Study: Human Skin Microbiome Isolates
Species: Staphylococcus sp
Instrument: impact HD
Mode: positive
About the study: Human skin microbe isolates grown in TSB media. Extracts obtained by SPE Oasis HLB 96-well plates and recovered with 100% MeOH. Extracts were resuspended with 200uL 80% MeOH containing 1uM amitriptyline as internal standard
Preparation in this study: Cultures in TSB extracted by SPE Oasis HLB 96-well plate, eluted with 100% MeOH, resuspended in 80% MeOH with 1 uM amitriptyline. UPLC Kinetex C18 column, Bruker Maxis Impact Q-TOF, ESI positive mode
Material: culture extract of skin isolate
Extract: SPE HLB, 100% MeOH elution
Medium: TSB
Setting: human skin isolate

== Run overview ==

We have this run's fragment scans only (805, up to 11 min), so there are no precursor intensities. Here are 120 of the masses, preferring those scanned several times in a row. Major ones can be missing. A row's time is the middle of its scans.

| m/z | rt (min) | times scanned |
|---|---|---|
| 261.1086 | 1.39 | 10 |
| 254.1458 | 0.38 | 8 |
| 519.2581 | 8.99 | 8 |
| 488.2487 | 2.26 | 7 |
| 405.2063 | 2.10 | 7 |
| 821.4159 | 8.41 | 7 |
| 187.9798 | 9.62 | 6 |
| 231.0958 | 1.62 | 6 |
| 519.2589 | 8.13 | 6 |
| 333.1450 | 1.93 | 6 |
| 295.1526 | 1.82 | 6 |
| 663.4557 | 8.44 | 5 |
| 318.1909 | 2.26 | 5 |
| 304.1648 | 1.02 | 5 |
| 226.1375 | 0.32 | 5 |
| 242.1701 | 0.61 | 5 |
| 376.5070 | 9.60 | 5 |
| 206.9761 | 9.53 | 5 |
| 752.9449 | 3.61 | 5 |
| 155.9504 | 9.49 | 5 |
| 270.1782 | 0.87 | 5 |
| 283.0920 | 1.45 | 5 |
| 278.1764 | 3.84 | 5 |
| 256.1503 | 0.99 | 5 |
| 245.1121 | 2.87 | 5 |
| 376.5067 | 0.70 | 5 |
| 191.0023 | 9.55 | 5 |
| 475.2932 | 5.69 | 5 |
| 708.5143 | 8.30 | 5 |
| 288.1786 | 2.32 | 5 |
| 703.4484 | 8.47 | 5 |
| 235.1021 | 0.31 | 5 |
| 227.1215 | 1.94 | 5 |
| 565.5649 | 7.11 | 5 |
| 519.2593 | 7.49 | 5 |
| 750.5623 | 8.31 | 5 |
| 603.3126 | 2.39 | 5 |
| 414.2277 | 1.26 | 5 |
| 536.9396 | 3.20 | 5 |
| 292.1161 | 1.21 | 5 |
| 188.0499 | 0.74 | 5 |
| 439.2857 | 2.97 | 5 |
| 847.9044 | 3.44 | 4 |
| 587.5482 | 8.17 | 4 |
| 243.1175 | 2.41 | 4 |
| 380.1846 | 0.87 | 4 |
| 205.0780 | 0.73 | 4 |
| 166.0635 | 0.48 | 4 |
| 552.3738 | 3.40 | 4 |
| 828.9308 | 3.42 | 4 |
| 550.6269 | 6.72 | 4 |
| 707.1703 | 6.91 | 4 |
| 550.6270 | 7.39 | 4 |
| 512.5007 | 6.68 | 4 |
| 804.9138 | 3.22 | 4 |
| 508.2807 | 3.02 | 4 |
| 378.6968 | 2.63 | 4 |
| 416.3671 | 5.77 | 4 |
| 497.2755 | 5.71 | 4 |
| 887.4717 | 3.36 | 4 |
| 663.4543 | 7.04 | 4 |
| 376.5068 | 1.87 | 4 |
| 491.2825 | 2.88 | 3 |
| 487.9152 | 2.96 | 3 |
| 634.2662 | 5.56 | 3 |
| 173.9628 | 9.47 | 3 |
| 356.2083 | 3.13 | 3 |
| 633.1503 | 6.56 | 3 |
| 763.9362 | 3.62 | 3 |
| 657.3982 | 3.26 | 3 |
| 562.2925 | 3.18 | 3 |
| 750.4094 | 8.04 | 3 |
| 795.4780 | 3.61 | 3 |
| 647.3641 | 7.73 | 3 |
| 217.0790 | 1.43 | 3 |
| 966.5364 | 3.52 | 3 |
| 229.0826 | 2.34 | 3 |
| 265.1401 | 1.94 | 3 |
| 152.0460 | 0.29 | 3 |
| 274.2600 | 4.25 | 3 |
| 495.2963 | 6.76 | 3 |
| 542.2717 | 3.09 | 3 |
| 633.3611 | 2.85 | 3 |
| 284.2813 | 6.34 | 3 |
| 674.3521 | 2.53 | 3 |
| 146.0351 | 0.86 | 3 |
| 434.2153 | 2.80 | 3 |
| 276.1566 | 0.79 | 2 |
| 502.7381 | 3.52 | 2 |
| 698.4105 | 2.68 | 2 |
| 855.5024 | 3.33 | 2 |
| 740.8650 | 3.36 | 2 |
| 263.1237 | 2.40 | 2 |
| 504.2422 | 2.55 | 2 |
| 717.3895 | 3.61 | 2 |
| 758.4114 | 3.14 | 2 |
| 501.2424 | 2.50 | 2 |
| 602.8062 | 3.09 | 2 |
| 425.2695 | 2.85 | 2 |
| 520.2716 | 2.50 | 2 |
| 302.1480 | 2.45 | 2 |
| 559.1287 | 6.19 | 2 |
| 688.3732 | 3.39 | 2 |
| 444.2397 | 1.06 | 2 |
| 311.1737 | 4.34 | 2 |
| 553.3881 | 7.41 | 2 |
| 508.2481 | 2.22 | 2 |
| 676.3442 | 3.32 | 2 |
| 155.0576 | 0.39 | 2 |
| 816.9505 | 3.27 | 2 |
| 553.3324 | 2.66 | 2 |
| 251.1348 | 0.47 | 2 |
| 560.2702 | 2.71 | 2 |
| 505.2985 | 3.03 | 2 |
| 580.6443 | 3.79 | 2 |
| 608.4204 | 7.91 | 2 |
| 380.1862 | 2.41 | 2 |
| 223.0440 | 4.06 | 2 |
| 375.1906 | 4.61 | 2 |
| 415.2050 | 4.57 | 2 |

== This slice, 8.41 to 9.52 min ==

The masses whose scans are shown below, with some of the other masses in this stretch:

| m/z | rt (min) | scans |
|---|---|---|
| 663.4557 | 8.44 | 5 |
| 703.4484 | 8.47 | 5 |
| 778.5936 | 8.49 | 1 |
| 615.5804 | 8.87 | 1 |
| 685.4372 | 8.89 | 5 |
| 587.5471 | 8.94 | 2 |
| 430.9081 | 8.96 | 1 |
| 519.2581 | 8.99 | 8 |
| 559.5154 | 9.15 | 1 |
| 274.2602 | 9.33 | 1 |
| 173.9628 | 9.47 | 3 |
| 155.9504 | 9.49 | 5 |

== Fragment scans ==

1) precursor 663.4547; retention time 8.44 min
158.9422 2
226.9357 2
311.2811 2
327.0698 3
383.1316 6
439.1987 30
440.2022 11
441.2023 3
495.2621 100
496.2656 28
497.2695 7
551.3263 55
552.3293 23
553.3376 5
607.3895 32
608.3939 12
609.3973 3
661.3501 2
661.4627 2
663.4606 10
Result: The ion is C42H64O4P+. A better scan would help confirm this.

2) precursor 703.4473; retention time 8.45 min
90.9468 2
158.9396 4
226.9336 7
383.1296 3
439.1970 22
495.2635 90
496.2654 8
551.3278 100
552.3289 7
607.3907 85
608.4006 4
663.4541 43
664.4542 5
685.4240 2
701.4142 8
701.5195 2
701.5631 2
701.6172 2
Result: Tentative composition C42H65NaO5P+.
Assigned peaks:
495.2635 C28H41NaO4P+
663.4541 C42H64O4P+

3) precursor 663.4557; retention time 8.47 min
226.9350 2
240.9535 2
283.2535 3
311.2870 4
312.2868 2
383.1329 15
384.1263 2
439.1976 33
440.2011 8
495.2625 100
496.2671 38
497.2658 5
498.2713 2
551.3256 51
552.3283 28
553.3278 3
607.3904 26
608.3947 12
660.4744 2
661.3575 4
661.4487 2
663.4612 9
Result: The ion is C42H64O4P+. A better scan would help confirm this.

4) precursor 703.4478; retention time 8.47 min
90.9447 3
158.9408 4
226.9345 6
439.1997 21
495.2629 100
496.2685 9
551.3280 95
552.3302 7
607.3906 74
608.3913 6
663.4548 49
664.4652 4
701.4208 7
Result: Tentative composition C42H65NaO5P+.
Assigned peaks:
439.1997 C24H33NaO4P+
495.2629 C28H41NaO4P+
663.4548 C42H64O4P+

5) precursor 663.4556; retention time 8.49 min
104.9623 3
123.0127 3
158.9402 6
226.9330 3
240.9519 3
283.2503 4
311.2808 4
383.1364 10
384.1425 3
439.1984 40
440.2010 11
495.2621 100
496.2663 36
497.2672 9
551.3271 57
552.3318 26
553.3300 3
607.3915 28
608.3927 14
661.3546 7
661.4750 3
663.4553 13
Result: The ion is C42H64O4P+. A better scan would help confirm this.

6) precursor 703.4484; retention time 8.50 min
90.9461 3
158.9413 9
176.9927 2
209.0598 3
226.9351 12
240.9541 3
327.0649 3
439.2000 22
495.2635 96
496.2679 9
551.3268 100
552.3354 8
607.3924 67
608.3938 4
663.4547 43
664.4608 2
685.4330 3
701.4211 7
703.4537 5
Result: Tentative composition C42H65NaO5P+.
Assigned peaks:
439.2000 C24H33NaO4P+
495.2635 C28H41NaO4P+
607.3924 C38H56O4P+
663.4547 C42H64O4P+
703.4537 C42H65NaO5P+ (precursor)

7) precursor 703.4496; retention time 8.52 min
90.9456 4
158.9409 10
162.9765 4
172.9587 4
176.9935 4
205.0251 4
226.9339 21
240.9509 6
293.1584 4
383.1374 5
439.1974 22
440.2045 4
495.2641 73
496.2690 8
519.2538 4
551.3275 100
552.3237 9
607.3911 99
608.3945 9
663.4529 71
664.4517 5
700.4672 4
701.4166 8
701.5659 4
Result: Tentative composition C42H65NaO5P+.
Assigned peaks:
383.1374 C20H25NaO4P+
495.2641 C28H41NaO4P+
607.3911 C38H56O4P+

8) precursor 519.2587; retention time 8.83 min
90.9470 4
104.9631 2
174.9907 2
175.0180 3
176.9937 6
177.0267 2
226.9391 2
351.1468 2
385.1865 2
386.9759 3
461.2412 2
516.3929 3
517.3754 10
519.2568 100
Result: Tentative composition C27H34F3N4O3+. A better scan would help confirm this.

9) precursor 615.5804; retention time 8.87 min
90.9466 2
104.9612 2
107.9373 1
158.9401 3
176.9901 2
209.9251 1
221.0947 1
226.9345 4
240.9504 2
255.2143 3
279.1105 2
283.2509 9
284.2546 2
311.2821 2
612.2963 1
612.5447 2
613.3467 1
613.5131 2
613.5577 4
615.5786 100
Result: Likely inorganic or metal-containing ion.

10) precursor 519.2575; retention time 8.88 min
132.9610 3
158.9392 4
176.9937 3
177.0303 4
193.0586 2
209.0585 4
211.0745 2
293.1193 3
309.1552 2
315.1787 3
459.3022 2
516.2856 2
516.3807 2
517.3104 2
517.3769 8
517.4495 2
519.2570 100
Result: Tentative composition C27H34F3N4O3+. A better scan would help confirm this.

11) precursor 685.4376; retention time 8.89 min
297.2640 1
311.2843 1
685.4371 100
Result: Likely Tris(2,4-di-tert-butylphenyl)phosphate, CC(C)(C)c1ccc(OP(=O)(Oc2ccc(C(C)(C)C)cc2C(C)(C)C)Oc2ccc(C(C)(C)C)cc2C(C)(C)C)c(C(C)(C)C)c1 (C42H63O4P, [M+Na]+). This ion alone may not settle the call.

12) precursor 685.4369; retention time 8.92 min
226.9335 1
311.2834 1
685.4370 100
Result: Likely Tris(2,4-di-tert-butylphenyl)phosphate, CC(C)(C)c1ccc(OP(=O)(Oc2ccc(C(C)(C)C)cc2C(C)(C)C)Oc2ccc(C(C)(C)C)cc2C(C)(C)C)c(C(C)(C)C)c1 (C42H63O4P, [M+Na]+). Class: Organic phosphoric acids and derivatives. This ion alone may not settle the call.

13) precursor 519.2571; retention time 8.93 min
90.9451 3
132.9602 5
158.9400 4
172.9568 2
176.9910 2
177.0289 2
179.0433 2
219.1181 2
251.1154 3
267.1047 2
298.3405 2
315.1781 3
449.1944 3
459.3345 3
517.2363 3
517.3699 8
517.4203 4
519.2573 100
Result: Tentative composition C27H34F3N4O3+. A better scan would help confirm this.

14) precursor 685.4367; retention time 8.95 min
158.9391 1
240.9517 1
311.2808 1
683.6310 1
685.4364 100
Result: Tentative composition C42H63NaO4P+. This ion alone may not settle the call.

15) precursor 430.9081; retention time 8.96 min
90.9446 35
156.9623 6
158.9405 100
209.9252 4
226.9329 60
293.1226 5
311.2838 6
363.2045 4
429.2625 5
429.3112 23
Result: Likely inorganic or metal-containing ion.

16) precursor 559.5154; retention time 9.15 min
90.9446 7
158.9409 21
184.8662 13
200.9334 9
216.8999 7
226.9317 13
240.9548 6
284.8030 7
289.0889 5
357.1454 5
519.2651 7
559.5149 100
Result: Likely inorganic or metal-containing ion.

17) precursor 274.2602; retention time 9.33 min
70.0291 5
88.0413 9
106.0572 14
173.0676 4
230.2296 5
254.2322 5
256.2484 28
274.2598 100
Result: Neutral losses: H2O to 256.2484. By mass alone: 70.0291 C3H4NO+.

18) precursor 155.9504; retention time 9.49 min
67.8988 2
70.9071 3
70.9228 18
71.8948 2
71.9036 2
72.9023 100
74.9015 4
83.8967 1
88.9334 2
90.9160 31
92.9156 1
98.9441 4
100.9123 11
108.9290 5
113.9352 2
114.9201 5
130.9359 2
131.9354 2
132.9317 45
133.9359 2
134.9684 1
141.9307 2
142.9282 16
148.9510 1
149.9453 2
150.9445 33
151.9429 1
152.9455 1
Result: Likely inorganic or metal-containing ion.

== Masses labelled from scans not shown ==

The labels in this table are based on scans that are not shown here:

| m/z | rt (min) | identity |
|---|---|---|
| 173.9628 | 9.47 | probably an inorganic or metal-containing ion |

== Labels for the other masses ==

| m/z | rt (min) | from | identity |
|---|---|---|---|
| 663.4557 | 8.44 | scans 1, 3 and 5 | probably C42H64O4P+ |
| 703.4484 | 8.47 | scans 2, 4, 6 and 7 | tentatively C42H65NaO5P+ |
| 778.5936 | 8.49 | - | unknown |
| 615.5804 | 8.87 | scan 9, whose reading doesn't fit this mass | unknown |
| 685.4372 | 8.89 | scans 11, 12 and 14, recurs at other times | likely Tris(2,4-di-tert-butylphenyl)phosphate, C42H63O4P [M+Na]+, usually a lab contaminant (perhaps background, or a peak's tail) |
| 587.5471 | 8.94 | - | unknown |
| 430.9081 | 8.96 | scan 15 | probably an inorganic or metal-containing ion |
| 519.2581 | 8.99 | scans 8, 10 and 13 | tentatively C27H34F3N4O3+ |
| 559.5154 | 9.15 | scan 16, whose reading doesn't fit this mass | unknown |
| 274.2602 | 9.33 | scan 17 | unknown |
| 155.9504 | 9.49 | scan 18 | probably an inorganic or metal-containing ion |